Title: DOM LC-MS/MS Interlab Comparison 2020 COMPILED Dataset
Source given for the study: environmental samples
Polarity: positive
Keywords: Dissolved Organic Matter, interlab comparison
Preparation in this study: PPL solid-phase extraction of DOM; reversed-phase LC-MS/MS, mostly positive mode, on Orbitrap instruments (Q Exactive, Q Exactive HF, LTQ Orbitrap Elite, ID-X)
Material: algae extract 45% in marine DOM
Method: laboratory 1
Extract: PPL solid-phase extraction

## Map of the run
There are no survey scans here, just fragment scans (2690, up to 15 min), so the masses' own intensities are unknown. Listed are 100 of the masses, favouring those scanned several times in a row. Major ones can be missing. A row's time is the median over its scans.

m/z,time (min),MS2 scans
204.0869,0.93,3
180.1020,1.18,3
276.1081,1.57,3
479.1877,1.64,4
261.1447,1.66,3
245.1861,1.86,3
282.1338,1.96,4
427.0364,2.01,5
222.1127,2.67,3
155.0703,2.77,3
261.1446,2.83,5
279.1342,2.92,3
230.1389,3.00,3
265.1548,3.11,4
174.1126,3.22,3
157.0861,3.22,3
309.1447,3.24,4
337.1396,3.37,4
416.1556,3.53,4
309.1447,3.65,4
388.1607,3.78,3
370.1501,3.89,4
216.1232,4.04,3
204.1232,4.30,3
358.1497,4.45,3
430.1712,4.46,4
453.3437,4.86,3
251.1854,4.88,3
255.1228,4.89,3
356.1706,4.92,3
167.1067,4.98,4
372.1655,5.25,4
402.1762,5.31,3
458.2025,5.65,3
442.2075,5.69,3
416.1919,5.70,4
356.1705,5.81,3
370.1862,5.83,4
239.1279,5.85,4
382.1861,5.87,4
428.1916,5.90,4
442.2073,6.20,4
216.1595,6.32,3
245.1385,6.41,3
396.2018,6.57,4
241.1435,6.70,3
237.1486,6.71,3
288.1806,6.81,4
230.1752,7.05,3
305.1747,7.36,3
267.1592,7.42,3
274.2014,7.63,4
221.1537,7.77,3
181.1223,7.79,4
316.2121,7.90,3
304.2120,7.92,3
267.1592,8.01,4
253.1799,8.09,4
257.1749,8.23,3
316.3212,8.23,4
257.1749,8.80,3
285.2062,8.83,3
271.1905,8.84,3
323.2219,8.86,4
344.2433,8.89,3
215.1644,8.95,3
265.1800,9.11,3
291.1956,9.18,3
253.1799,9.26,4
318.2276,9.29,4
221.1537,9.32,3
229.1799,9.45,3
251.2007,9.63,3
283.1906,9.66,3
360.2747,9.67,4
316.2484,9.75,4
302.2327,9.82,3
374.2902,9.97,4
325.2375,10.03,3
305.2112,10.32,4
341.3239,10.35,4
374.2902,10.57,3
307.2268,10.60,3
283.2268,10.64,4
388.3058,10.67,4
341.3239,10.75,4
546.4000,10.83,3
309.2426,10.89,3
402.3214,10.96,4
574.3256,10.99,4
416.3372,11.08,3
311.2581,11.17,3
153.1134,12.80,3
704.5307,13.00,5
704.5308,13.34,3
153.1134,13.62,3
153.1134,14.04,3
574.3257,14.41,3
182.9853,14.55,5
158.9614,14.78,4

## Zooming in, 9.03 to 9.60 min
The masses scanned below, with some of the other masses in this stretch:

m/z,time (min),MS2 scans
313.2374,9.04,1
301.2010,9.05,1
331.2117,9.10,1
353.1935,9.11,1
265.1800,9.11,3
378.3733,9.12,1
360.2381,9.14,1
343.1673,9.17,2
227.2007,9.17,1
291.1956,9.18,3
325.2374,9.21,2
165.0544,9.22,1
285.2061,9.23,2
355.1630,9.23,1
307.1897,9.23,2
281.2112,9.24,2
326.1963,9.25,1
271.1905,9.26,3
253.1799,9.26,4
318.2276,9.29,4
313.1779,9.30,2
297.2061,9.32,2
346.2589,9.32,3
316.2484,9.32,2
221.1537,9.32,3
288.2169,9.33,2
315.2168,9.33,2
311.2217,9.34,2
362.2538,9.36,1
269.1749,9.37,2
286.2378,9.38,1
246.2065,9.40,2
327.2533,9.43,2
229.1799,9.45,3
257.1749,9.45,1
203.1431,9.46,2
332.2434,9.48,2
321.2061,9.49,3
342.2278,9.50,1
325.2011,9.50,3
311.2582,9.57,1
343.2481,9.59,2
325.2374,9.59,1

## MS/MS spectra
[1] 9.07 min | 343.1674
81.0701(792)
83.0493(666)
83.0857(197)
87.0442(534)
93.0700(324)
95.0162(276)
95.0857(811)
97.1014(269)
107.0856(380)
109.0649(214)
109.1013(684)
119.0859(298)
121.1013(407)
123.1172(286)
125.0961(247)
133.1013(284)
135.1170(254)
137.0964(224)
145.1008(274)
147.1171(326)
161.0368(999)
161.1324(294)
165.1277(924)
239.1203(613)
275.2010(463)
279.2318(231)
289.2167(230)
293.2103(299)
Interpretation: Fragments with one fitting formula: 165.1277 C11H17O+, 161.1324 C12H17+, 147.1171 C11H15+, 137.0964 C9H13O+, 135.1170 C10H15+, 133.1013 C10H13+, 125.0961 C8H13O+, 123.1172 C9H15+, 119.0859 C9H11+, 109.1013 C8H13+, 109.0649 C7H9O+, 107.0856 C8H11+, 97.1014 C7H13+, 95.0857 C7H11+, 93.0700 C7H9+, 87.0442 C4H7O2+, 83.0857 C6H11+, 83.0493 C5H7O+, 81.0701 C6H9+. Candidate ion formulas, none certain: C17H28O5P+ 0.48.

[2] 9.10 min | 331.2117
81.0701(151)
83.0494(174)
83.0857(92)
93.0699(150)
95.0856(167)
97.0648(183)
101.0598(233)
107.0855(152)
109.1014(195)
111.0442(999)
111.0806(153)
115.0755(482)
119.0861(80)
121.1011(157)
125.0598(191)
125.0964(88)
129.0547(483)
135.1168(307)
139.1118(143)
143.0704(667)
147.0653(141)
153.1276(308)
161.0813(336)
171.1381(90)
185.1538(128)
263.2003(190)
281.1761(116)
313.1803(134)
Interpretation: The ion is C17H31O6+. Class: Fatty Acyls.
Fragment ions: 81.0701 = C6H9+ | 83.0494 = C5H7O+ | 83.0857 = C6H11+ | 93.0699 = C7H9+ | 95.0856 = C7H11+ | 97.0648 = C6H9O+ | 101.0598 = C5H9O2+ | 107.0855 = C8H11+ | 109.1014 = C8H13+ | 111.0442 = C6H7O2+ | 111.0806 = C7H11O+ | 115.0755 = C6H11O2+ | 119.0861 = C9H11+ | 125.0598 = C7H9O2+ | 125.0964 = C8H13O+ | 129.0547 = C6H9O3+ | 135.1168 = C10H15+ (C7H16O6 lost) | 139.1118 = C9H15O+ (C8H16O5 lost) | 143.0704 = C7H11O3+ (C10H20O3 lost) | 147.0653 = C6H11O4+ (C11H20O2 lost) | 153.1276 = C10H17O+ (C7H14O5 lost) | 161.0813 = C7H13O4+ (C10H18O2 lost) | 171.1381 = C10H19O2+ (C7H12O4 lost) | 185.1538 = C11H21O2+ (C6H10O4 lost)

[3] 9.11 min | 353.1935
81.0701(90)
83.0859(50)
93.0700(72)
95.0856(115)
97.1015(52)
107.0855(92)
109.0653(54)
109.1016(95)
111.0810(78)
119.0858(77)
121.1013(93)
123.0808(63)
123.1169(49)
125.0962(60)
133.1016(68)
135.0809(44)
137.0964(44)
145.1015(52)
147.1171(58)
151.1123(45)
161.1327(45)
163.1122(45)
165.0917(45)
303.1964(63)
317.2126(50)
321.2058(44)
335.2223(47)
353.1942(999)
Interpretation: Likely formula C17H30O6 ([M+Na]+, ion C17H30NaO6+). Class: Fatty Acyls. Another ion of the same compound would help confirm this.
Fragment ions: 81.0701 = C6H9+ | 83.0859 = C6H11+ | 93.0700 = C7H9+ | 95.0856 = C7H11+ | 97.1015 = C7H13+ | 107.0855 = C8H11+ | 109.0653 = C7H9O+ | 109.1016 = C8H13+ | 111.0810 = C7H11O+ | 119.0858 = C9H11+ | 123.0808 = C8H11O+ | 123.1169 = C9H15+ | 125.0962 = C8H13O+ | 133.1016 = C10H13+ | 135.0809 = C9H11O+ | 137.0964 = C9H13O+ | 145.1015 = C11H13+ | 147.1171 = C11H15+ | 151.1123 = C10H15O+ | 161.1327 = C12H17+ | 163.1122 = C11H15O+ | 165.0917 = C10H13O2+ | 353.1942 = C17H30NaO6+ precursor

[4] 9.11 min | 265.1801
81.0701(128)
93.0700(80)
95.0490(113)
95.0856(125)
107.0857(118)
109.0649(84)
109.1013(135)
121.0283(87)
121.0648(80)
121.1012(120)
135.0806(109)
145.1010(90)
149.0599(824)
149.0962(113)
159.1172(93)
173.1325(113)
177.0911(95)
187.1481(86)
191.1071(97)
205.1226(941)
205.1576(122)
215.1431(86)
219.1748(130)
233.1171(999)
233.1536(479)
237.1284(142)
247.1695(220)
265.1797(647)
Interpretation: Likely formula C16H24O3 ([M+H]+, ion C16H25O3+).
Fragment ions: 81.0701 = C6H9+ (C10H16O3 lost) | 93.0700 = C7H9+ (C9H16O3 lost) | 95.0490 = C6H7O+ (C10H18O2 lost) | 95.0856 = C7H11+ (C9H14O3 lost) | 107.0857 = C8H11+ (C8H14O3 lost) | 109.0649 = C7H9O+ (C9H16O2 lost) | 109.1013 = C8H13+ (C8H12O3 lost) | 121.0283 = C7H5O2+ (C9H20O lost) | 121.0648 = C8H9O+ (C8H16O2 lost) | 135.0806 = C9H11O+ (C7H14O2 lost) | 145.1010 = C11H13+ (C5H12O3 lost) | 149.0599 = C9H9O2+ (C7H16O lost) | 149.0962 = C10H13O+ (C6H12O2 lost) | 159.1172 = C12H15+ (C4H10O3 lost) | 173.1325 = C13H17+ (C3H8O3 lost) | 177.0911 = C11H13O2+ (C5H12O lost) | 187.1481 = C14H19+ (C2H6O3 lost) | 191.1071 = C12H15O2+ (C4H10O lost) | 205.1226 = C13H17O2+ (C3H8O lost) | 215.1431 = C15H19O+ | 219.1748 = C15H23O+ (CH2O2 lost) | 233.1536 = C15H21O2+ (CH4O lost) | 247.1695 = C16H23O2+ (H2O lost) | 265.1797 = C16H25O3+ precursor

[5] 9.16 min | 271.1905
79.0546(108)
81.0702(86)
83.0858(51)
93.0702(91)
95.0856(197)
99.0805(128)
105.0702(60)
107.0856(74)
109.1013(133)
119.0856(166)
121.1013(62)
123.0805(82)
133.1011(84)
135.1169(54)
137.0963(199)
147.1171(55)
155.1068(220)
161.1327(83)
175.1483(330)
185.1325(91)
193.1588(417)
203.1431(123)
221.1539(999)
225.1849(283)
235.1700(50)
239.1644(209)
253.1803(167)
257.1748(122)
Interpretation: Tentatively the lipid FA 14:2;O2 methyl ester (C15H26O4, [M+H]+).
Fragment ions: 79.0546 = C6H7+ (C9H20O4 lost) | 81.0702 = C6H9+ (C9H18O4 lost) | 83.0858 = C6H11+ (C9H16O4 lost) | 93.0702 = C7H9+ (C8H18O4 lost) | 95.0856 = C7H11+ (C8H16O4 lost) | 99.0805 = C6H11O+ (C9H16O3 lost) | 105.0702 = C8H9+ | 107.0856 = C8H11+ (C7H16O4 lost) | 109.1013 = C8H13+ (C7H14O4 lost) | 119.0856 = C9H11+ | 123.0805 = C8H11O+ (C7H16O3 lost) | 133.1011 = C10H13+ | 135.1169 = C10H15+ (C5H12O4 lost) | 137.0963 = C9H13O+ (C6H14O3 lost) | 147.1171 = C11H15+ | 155.1068 = C9H15O2+ (C6H12O2 lost) | 161.1327 = C12H17+ | 175.1483 = C13H19+ | 185.1325 = C14H17+ | 193.1588 = C13H21O+ (C2H6O3 lost) | 203.1431 = C14H19O+ | 221.1539 = C14H21O2+ | 225.1849 = C14H25O2+ (CH2O2 lost) | 235.1700 = C15H23O2+ (2 H2O lost) | 239.1644 = C14H23O3+ (CH4O lost) | 253.1803 = C15H25O3+ (H2O lost) | 257.1748 = C14H25O4+ (CH2 lost)

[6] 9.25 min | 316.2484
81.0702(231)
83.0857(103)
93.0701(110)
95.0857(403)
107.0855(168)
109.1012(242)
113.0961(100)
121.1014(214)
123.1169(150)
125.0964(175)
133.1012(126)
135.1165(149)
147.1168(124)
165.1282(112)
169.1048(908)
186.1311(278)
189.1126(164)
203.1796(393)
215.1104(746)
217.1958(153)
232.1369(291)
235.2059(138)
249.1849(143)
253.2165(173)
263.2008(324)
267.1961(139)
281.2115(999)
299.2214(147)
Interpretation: Likely formula C17H30O4 ([M+NH4]+, ion C17H34NO4+).
Fragment ions: 81.0702 = C6H9+ | 83.0857 = C6H11+ | 93.0701 = C7H9+ | 95.0857 = C7H11+ | 107.0855 = C8H11+ | 109.1012 = C8H13+ | 113.0961 = C7H13O+ | 123.1169 = C9H15+ (C8H19NO4 lost) | 125.0964 = C8H13O+ (C9H21NO3 lost) | 133.1012 = C10H13+ | 135.1165 = C10H15+ | 147.1168 = C11H15+ | 165.1282 = C11H17O+ | 189.1126 = C9H17O4+ (C8H17N lost) | 203.1796 = C15H23+ | 217.1958 = C16H25+ | 235.2059 = C16H27O+ | 249.1849 = C16H25O2+ | 253.2165 = C16H29O2+ (CH5NO2 lost) | 263.2008 = C17H27O2+ (2 H2O + NH3 lost) | 267.1961 = C16H27O3+ | 281.2115 = C17H29O3+ (H2O + NH3 lost) | 299.2214 = C17H31O4+ (NH3 lost)

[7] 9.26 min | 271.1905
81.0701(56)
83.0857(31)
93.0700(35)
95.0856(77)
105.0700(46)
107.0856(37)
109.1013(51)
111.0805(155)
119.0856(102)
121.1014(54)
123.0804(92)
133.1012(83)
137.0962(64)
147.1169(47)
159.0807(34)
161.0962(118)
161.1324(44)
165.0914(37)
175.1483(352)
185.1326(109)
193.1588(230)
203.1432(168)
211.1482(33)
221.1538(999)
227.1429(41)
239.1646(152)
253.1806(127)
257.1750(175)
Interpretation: Tentatively the lipid FA 14:2;O2 methyl ester (C15H26O4, [M+H]+).
Fragment ions: 81.0701 = C6H9+ (C9H18O4 lost) | 95.0856 = C7H11+ (C8H16O4 lost) | 105.0700 = C8H9+ | 109.1013 = C8H13+ (C7H14O4 lost) | 111.0805 = C7H11O+ (C8H16O3 lost) | 119.0856 = C9H11+ | 123.0804 = C8H11O+ (C7H16O3 lost) | 133.1012 = C10H13+ | 137.0962 = C9H13O+ (C6H14O3 lost) | 147.1169 = C11H15+ | 161.1324 = C12H17+ | 175.1483 = C13H19+ | 185.1326 = C14H17+ | 193.1588 = C13H21O+ (C2H6O3 lost) | 203.1432 = C14H19O+ | 221.1538 = C14H21O2+ | 239.1646 = C14H23O3+ (CH4O lost) | 253.1806 = C15H25O3+ (H2O lost) | 257.1750 = C14H25O4+ (CH2 lost)

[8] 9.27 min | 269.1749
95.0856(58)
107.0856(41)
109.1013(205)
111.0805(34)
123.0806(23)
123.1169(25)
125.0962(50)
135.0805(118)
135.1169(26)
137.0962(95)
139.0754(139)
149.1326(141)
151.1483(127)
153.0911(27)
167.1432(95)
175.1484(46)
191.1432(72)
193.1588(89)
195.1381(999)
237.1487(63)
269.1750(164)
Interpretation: The ion is C15H25O4+.
Fragment ions: 95.0856 = C7H11+ (C8H14O4 lost) | 107.0856 = C8H11+ (C7H14O4 lost) | 109.1013 = C8H13+ (C7H12O4 lost) | 125.0962 = C8H13O+ (C7H12O3 lost) | 135.0805 = C9H11O+ (C6H14O3 lost) | 137.0962 = C9H13O+ (C6H12O3 lost) | 139.0754 = C8H11O2+ (C7H14O2 lost) | 149.1326 = C11H17+ (C4H8O4 lost) | 151.1483 = C11H19+ (C4H6O4 lost) | 167.1432 = C11H19O+ (C4H6O3 lost) | 175.1484 = C13H19+ (C2H6O4 lost) | 191.1432 = C13H19O+ (C2H6O3 lost) | 193.1588 = C13H21O+ (C2H4O3 lost) | 195.1381 = C12H19O2+ (C3H6O2 lost) | 237.1487 = C14H21O3+ (CH4O lost) | 269.1750 = C15H25O4+ precursor

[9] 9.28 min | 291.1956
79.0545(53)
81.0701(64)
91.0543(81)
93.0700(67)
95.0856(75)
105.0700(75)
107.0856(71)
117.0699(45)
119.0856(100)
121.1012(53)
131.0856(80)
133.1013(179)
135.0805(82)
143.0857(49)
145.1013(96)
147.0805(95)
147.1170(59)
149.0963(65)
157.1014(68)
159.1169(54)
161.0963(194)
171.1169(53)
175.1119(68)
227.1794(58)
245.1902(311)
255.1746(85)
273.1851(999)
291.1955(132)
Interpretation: The ion is C18H27O3+.
Fragment ions: 79.0545 = C6H7+ | 81.0701 = C6H9+ | 91.0543 = C7H7+ | 93.0700 = C7H9+ (C11H18O3 lost) | 95.0856 = C7H11+ (C11H16O3 lost) | 105.0700 = C8H9+ (C10H18O3 lost) | 107.0856 = C8H11+ (C10H16O3 lost) | 117.0699 = C9H9+ (C9H18O3 lost) | 119.0856 = C9H11+ (C9H16O3 lost) | 131.0856 = C10H11+ (C8H16O3 lost) | 133.1013 = C10H13+ (C8H14O3 lost) | 135.0805 = C9H11O+ (C9H16O2 lost) | 143.0857 = C11H11+ (C7H16O3 lost) | 145.1013 = C11H13+ (C7H14O3 lost) | 147.0805 = C10H11O+ (C8H16O2 lost) | 147.1170 = C11H15+ (C7H12O3 lost) | 149.0963 = C10H13O+ (C8H14O2 lost) | 157.1014 = C12H13+ (C6H14O3 lost) | 159.1169 = C12H15+ (C6H12O3 lost) | 161.0963 = C11H13O+ (C7H14O2 lost) | 171.1169 = C13H15+ (C5H12O3 lost) | 175.1119 = C12H15O+ (C6H12O2 lost) | 227.1794 = C17H23+ (CH2O2 + H2O lost) | 245.1902 = C17H25O+ (CH2O2 lost) | 255.1746 = C18H23O+ (2 H2O lost) | 273.1851 = C18H25O2+ (H2O lost) | 291.1955 = C18H27O3+ precursor

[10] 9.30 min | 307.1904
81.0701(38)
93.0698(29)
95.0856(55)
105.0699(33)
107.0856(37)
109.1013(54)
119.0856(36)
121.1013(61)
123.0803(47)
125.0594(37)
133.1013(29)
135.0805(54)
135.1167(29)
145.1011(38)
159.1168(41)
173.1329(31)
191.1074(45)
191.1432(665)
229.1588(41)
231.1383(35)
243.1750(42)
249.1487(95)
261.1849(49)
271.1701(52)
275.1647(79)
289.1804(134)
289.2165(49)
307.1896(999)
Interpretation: The ion is C18H27O4+.
Fragment ions: 81.0701 = C6H9+ | 93.0698 = C7H9+ | 95.0856 = C7H11+ | 105.0699 = C8H9+ | 107.0856 = C8H11+ | 109.1013 = C8H13+ (C10H14O4 lost) | 119.0856 = C9H11+ (C9H16O4 lost) | 123.0803 = C8H11O+ (C10H16O3 lost) | 125.0594 = C7H9O2+ (C11H18O2 lost) | 133.1013 = C10H13+ (C8H14O4 lost) | 135.0805 = C9H11O+ (C9H16O3 lost) | 135.1167 = C10H15+ (C8H12O4 lost) | 145.1011 = C11H13+ (C7H14O4 lost) | 159.1168 = C12H15+ (C6H12O4 lost) | 173.1329 = C13H17+ (C5H10O4 lost) | 191.1074 = C12H15O2+ (C6H12O2 lost) | 191.1432 = C13H19O+ (C5H8O3 lost) | 229.1588 = C16H21O+ (C2H6O3 lost) | 231.1383 = C15H19O2+ (C3H8O2 lost) | 243.1750 = C17H23O+ (CH2O2 + H2O lost) | 249.1487 = C15H21O3+ (C3H6O lost) | 261.1849 = C17H25O2+ (CH2O2 lost) | 271.1701 = C18H23O2+ (2 H2O lost) | 275.1647 = C17H23O3+ (CH4O lost) | 289.1804 = C18H25O3+ (H2O lost) | 307.1896 = C18H27O4+ precursor

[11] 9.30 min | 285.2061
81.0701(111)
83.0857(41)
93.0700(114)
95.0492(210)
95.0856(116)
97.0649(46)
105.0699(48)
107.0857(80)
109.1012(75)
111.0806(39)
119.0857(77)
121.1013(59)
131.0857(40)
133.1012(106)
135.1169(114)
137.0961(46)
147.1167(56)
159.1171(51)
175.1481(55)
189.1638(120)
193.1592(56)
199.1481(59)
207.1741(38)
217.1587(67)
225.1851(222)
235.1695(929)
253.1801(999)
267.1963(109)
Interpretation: Likely formula C16H28O4 ([M+H]+, ion C16H29O4+).
Fragment ions: 81.0701 = C6H9+ | 83.0857 = C6H11+ | 93.0700 = C7H9+ (C9H20O4 lost) | 95.0492 = C6H7O+ (C10H22O3 lost) | 95.0856 = C7H11+ (C9H18O4 lost) | 97.0649 = C6H9O+ (C10H20O3 lost) | 105.0699 = C8H9+ | 107.0857 = C8H11+ (C8H18O4 lost) | 109.1012 = C8H13+ (C8H16O4 lost) | 119.0857 = C9H11+ | 131.0857 = C10H11+ | 133.1012 = C10H13+ | 135.1169 = C10H15+ (C6H14O4 lost) | 137.0961 = C9H13O+ (C7H16O3 lost) | 147.1167 = C11H15+ | 175.1481 = C13H19+ | 189.1638 = C14H21+ | 193.1592 = C13H21O+ (C3H8O3 lost) | 199.1481 = C15H19+ | 217.1587 = C15H21O+ | 225.1851 = C14H25O2+ (C2H4O2 lost) | 235.1695 = C15H23O2+ | 253.1801 = C15H25O3+ (CH4O lost) | 267.1963 = C16H27O3+ (H2O lost)

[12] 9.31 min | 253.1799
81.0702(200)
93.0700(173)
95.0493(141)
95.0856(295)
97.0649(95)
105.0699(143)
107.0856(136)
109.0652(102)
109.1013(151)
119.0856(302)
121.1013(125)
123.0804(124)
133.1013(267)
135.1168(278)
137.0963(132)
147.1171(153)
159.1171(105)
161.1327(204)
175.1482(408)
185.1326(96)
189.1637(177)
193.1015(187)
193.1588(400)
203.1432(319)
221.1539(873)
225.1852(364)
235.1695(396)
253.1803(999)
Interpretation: Elutes with scan 5, and together they fit one molecule, C15H26O4, as [M+H]+ there and [M+H-H2O]+ here. So this ion is probably C15H25O3+.
Fragment ions: 81.0702 = C6H9+ (C9H16O3 lost) | 93.0700 = C7H9+ (C8H16O3 lost) | 95.0493 = C6H7O+ (C9H18O2 lost) | 95.0856 = C7H11+ (C8H14O3 lost) | 97.0649 = C6H9O+ (C9H16O2 lost) | 105.0699 = C8H9+ (C7H16O3 lost) | 107.0856 = C8H11+ (C7H14O3 lost) | 109.0652 = C7H9O+ (C8H16O2 lost) | 109.1013 = C8H13+ (C7H12O3 lost) | 119.0856 = C9H11+ (C6H14O3 lost) | 123.0804 = C8H11O+ (C7H14O2 lost) | 133.1013 = C10H13+ (C5H12O3 lost) | 135.1168 = C10H15+ (C5H10O3 lost) | 137.0963 = C9H13O+ (C6H12O2 lost) | 147.1171 = C11H15+ (C4H10O3 lost) | 159.1171 = C12H15+ | 161.1327 = C12H17+ (C3H8O3 lost) | 175.1482 = C13H19+ (C2H6O3 lost) | 189.1637 = C14H21+ (CH2O2 + H2O lost) | 193.1588 = C13H21O+ (C2H4O2 lost) | 203.1432 = C14H19O+ | 221.1539 = C14H21O2+ (CH4O lost) | 235.1695 = C15H23O2+ (H2O lost) | 253.1803 = C15H25O3+ precursor

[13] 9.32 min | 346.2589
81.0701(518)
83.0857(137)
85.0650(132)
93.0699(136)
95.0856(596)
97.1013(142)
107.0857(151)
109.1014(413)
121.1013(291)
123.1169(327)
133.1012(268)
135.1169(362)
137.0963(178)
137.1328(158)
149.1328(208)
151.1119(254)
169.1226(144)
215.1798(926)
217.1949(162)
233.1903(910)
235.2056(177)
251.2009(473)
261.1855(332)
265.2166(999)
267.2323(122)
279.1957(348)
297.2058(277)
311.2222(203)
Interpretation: The ion is C18H36NO5+.
Fragment ions: 81.0701 = C6H9+ | 83.0857 = C6H11+ | 85.0650 = C5H9O+ | 93.0699 = C7H9+ | 95.0856 = C7H11+ | 97.1013 = C7H13+ | 107.0857 = C8H11+ | 109.1014 = C8H13+ | 123.1169 = C9H15+ | 133.1012 = C10H13+ | 135.1169 = C10H15+ | 137.0963 = C9H13O+ | 137.1328 = C10H17+ | 149.1328 = C11H17+ | 151.1119 = C10H15O+ | 169.1226 = C10H17O2+ (C8H19NO3 lost) | 215.1798 = C16H23+ | 217.1949 = C16H25+ | 233.1903 = C16H25O+ | 235.2056 = C16H27O+ | 251.2009 = C16H27O2+ | 261.1855 = C17H25O2+ | 265.2166 = C17H29O2+ | 267.2323 = C17H31O2+ (CH5NO3 lost) | 279.1957 = C17H27O3+ | 297.2058 = C17H29O4+ | 311.2222 = C18H31O4+ (H2O + NH3 lost)

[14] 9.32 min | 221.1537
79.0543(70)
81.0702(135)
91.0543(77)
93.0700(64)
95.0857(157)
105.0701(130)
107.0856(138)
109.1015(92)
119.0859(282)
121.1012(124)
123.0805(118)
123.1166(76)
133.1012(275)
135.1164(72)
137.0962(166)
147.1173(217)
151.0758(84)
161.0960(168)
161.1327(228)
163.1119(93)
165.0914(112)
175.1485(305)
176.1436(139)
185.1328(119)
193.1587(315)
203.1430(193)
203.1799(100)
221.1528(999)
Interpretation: The ion is C14H21O2+.
Fragment ions: 79.0543 = C6H7+ (C8H14O2 lost) | 81.0702 = C6H9+ (C8H12O2 lost) | 91.0543 = C7H7+ (C7H14O2 lost) | 93.0700 = C7H9+ (C7H12O2 lost) | 95.0857 = C7H11+ (C7H10O2 lost) | 105.0701 = C8H9+ (C6H12O2 lost) | 107.0856 = C8H11+ (C6H10O2 lost) | 109.1015 = C8H13+ (C6H8O2 lost) | 119.0859 = C9H11+ (C5H10O2 lost) | 123.0805 = C8H11O+ (C6H10O lost) | 123.1166 = C9H15+ (C5H6O2 lost) | 133.1012 = C10H13+ (C4H8O2 lost) | 135.1164 = C10H15+ (C4H6O2 lost) | 137.0962 = C9H13O+ (C5H8O lost) | 147.1173 = C11H15+ (C3H6O2 lost) | 151.0758 = C9H11O2+ (C5H10 lost) | 161.0960 = C11H13O+ (C3H8O lost) | 161.1327 = C12H17+ (C2H4O2 lost) | 163.1119 = C11H15O+ (C3H6O lost) | 165.0914 = C10H13O2+ (C4H8 lost) | 175.1485 = C13H19+ (CH2O2 lost) | 185.1328 = C14H17+ (2 H2O lost) | 193.1587 = C13H21O+ (CO lost) | 203.1430 = C14H19O+ (H2O lost) | 221.1528 = C14H21O2+ precursor

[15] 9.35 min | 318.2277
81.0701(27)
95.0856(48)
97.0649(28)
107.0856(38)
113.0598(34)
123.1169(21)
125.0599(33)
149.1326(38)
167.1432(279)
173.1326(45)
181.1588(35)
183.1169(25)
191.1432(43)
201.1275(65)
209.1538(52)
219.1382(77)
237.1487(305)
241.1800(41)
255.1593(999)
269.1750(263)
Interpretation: The ion is C16H32NO5+.
Fragment ions: 95.0856 = C7H11+ | 167.1432 = C11H19O+ (C5H13NO4 lost) | 173.1326 = C13H17+ | 191.1432 = C13H19O+ | 201.1275 = C14H17O+ | 209.1538 = C13H21O2+ | 219.1382 = C14H19O2+ | 237.1487 = C14H21O3+ | 241.1800 = C14H25O3+ (C2H7NO2 lost) | 255.1593 = C14H23O4+ | 269.1750 = C15H25O4+

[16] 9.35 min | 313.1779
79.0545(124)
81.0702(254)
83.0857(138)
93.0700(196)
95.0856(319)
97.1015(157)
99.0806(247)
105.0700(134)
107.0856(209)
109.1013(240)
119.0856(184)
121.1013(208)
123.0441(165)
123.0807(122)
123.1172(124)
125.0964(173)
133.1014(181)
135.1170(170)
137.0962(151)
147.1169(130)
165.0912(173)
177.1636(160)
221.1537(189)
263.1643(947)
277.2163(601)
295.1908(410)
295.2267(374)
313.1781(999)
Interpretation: The ion is C18H26NaO3+. Another ion of the same compound would help confirm this.
Fragment ions: 79.0545 = C6H7+ | 81.0702 = C6H9+ | 83.0857 = C6H11+ | 93.0700 = C7H9+ | 95.0856 = C7H11+ | 97.1015 = C7H13+ | 99.0806 = C6H11O+ | 105.0700 = C8H9+ | 107.0856 = C8H11+ | 109.1013 = C8H13+ | 119.0856 = C9H11+ (C9H15NaO3 lost) | 123.0441 = C7H7O2+ (C11H19NaO lost) | 123.0807 = C8H11O+ (C10H15NaO2 lost) | 123.1172 = C9H15+ (C9H11NaO3 lost) | 125.0964 = C8H13O+ (C10H13NaO2 lost) | 133.1014 = C10H13+ (C8H13NaO3 lost) | 135.1170 = C10H15+ (C8H11NaO3 lost) | 137.0962 = C9H13O+ (C9H13NaO2 lost) | 147.1169 = C11H15+ (C7H11NaO3 lost) | 165.0912 = C10H13O2+ (C8H13NaO lost) | 177.1636 = C13H21+ (C5H5NaO3 lost) | 221.1537 = C14H21O2+ (C4H5NaO lost) | 263.1643 = C16H23O3+ (C2H3Na lost) | 313.1781 = C18H26NaO3+ precursor

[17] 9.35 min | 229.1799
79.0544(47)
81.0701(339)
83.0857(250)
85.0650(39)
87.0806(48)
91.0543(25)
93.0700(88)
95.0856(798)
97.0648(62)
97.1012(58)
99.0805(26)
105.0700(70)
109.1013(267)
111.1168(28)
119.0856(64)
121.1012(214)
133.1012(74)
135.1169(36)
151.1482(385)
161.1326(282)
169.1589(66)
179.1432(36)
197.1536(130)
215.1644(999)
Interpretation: Likely formula C13H24O3 ([M+H]+, ion C13H25O3+). Class: Fatty Acyls.
Fragment ions: 79.0544 = C6H7+ | 81.0701 = C6H9+ (C7H16O3 lost) | 83.0857 = C6H11+ (C7H14O3 lost) | 87.0806 = C5H11O+ (C8H14O2 lost) | 93.0700 = C7H9+ | 95.0856 = C7H11+ (C6H14O3 lost) | 97.0648 = C6H9O+ (C7H16O2 lost) | 97.1012 = C7H13+ (C6H12O3 lost) | 105.0700 = C8H9+ | 109.1013 = C8H13+ (C5H12O3 lost) | 119.0856 = C9H11+ | 133.1012 = C10H13+ | 151.1482 = C11H19+ (C2H6O3 lost) | 161.1326 = C12H17+ | 169.1589 = C11H21O+ (C2H4O2 lost) | 197.1536 = C12H21O2+ (CH4O lost) | 215.1644 = C12H23O3+ (CH2 lost)

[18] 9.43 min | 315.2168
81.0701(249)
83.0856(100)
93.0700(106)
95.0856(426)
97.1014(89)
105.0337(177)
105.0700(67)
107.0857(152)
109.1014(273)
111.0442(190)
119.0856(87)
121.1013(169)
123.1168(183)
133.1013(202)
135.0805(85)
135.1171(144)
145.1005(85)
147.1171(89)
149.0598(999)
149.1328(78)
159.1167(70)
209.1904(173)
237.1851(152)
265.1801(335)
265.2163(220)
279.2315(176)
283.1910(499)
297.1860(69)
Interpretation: Likely formula C17H30O5 ([M+H]+, ion C17H31O5+).
Fragment ions: 81.0701 = C6H9+ | 83.0856 = C6H11+ | 93.0700 = C7H9+ | 95.0856 = C7H11+ | 97.1014 = C7H13+ | 105.0337 = C7H5O+ | 105.0700 = C8H9+ | 107.0857 = C8H11+ | 109.1014 = C8H13+ | 111.0442 = C6H7O2+ | 119.0856 = C9H11+ | 123.1168 = C9H15+ (C8H16O5 lost) | 133.1013 = C10H13+ | 135.0805 = C9H11O+ | 135.1171 = C10H15+ (C7H16O5 lost) | 145.1005 = C11H13+ | 147.1171 = C11H15+ | 149.0598 = C9H9O2+ | 149.1328 = C11H17+ (C6H14O5 lost) | 159.1167 = C12H15+ | 209.1904 = C14H25O+ (C3H6O4 lost) | 237.1851 = C15H25O2+ (C2H6O3 lost) | 265.1801 = C16H25O3+ | 283.1910 = C16H27O4+ (CH4O lost)

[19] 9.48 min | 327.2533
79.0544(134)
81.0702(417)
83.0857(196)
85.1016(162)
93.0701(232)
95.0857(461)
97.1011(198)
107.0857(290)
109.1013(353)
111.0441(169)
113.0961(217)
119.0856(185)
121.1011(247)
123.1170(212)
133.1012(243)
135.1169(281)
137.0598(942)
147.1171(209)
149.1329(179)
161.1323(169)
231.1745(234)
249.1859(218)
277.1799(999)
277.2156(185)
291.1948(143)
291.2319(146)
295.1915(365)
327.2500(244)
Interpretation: Likely formula C19H34O4 ([M+H]+, ion C19H35O4+).
Fragment ions: 79.0544 = C6H7+ | 81.0702 = C6H9+ | 83.0857 = C6H11+ | 85.1016 = C6H13+ | 93.0701 = C7H9+ | 95.0857 = C7H11+ | 97.1011 = C7H13+ | 107.0857 = C8H11+ | 109.1013 = C8H13+ | 111.0441 = C6H7O2+ | 113.0961 = C7H13O+ | 119.0856 = C9H11+ | 123.1170 = C9H15+ | 133.1012 = C10H13+ | 135.1169 = C10H15+ (C9H20O4 lost) | 137.0598 = C8H9O2+ | 147.1171 = C11H15+ | 149.1329 = C11H17+ (C8H18O4 lost) | 161.1323 = C12H17+ | 231.1745 = C16H23O+ | 249.1859 = C16H25O2+ | 277.2156 = C18H29O2+ | 291.2319 = C19H31O2+ (2 H2O lost) | 327.2500 = C19H35O4+ precursor

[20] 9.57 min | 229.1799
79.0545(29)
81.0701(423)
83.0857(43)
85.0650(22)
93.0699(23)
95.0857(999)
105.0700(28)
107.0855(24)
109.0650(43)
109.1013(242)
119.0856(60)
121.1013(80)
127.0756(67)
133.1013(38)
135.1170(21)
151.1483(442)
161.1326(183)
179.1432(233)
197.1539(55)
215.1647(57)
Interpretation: Likely formula C13H24O3 ([M+H]+, ion C13H25O3+).
Fragment ions: 81.0701 = C6H9+ (C7H16O3 lost) | 83.0857 = C6H11+ (C7H14O3 lost) | 95.0857 = C7H11+ (C6H14O3 lost) | 109.0650 = C7H9O+ | 109.1013 = C8H13+ (C5H12O3 lost) | 119.0856 = C9H11+ | 127.0756 = C7H11O2+ (C6H14O lost) | 151.1483 = C11H19+ (C2H6O3 lost) | 161.1326 = C12H17+ | 179.1432 = C12H19O+ | 197.1539 = C12H21O2+ (CH4O lost) | 215.1647 = C12H23O3+ (CH2 lost)

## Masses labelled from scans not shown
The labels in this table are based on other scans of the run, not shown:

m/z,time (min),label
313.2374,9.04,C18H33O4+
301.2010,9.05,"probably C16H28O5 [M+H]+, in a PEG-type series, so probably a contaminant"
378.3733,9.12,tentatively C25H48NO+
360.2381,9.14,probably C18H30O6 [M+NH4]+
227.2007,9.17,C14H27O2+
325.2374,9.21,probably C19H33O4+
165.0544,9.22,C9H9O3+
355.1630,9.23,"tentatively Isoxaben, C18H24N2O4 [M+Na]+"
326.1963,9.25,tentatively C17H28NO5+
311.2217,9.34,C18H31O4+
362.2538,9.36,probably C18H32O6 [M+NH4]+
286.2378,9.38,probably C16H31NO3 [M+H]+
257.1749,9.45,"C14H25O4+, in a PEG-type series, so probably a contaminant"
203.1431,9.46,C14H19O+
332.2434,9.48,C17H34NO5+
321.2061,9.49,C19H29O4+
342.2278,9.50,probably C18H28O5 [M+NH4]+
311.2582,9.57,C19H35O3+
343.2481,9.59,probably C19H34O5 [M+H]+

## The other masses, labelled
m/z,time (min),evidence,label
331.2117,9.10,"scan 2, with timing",probably [M+H]+ of the molecule that gives 353.1935 (C17H30O6)
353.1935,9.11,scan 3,probably C17H30O6 [M+Na]+
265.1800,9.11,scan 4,probably C16H24O3 [M+H]+
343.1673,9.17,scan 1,unassigned
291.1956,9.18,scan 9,C18H27O3+
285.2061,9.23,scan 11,probably C16H28O4 [M+H]+
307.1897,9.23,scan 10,C18H27O4+
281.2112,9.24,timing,probably [M+H-H2O]+ of the molecule that gives 316.2484 (C17H30O4)
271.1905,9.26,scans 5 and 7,"tentatively FA 14:2;O2 methyl ester, C15H26O4 [M+H]+"
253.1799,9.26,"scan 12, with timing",probably [M+H-H2O]+ of the molecule that gives 271.1905 (tentatively FA 14:2;O2 methyl ester)
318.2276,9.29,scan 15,C16H32NO5+
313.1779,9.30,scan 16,probably C18H26NaO3+
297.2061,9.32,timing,probably [M+H-H2O]+ of the molecule that gives 315.2168 (C17H30O5)
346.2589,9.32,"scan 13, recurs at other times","C18H36NO5+ (perhaps background, or a peak's tail)"
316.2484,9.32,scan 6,probably C17H30O4 [M+NH4]+
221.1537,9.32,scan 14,C14H21O2+
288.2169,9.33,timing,probably [M+NH4]+ of the molecule that gives 271.1905 (tentatively FA 14:2;O2 methyl ester)
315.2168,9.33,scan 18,probably C17H30O5 [M+H]+
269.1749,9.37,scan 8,C15H25O4+
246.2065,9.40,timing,probably [M+NH4]+ of the molecule that gives 229.1799 (C13H24O3)
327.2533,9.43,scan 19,probably C19H34O4 [M+H]+
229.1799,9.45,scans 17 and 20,probably C13H24O3 [M+H]+
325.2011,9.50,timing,probably [M+H]+ of the molecule that gives 342.2278 (C18H28O5)
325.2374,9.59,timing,probably [M+H-H2O]+ of the molecule that gives 343.2481 (C19H34O5)

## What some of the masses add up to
- At 9.11 min, 2 masses probably come from one molecule, C17H30O6: 353.1935 [M+Na]+ and 331.2117 [M+H]+.
- At 9.26 min, 3 masses probably come from one molecule, tentatively FA 14:2;O2 methyl ester (C15H26O4): 271.1905 [M+H]+, 288.2169 [M+NH4]+ and 253.1799 [M+H-H2O]+.
- At 9.32 min, 2 masses probably come from one molecule, C17H30O4: 316.2484 [M+NH4]+ and 281.2112 [M+H-H2O]+.
- At 9.33 min, 2 masses probably come from one molecule, C17H30O5: 315.2168 [M+H]+ and 297.2061 [M+H-H2O]+.
- At 9.45 min, 2 masses probably come from one molecule, C13H24O3: 229.1799 [M+H]+ and 246.2065 [M+NH4]+.
- At 9.50 min, 2 masses probably come from one molecule, C18H28O5: 342.2278 [M+NH4]+ and 325.2011 [M+H]+.
- At 9.59 min, 2 masses probably come from one molecule, C19H34O5: 343.2481 [M+H]+ and 325.2374 [M+H-H2O]+.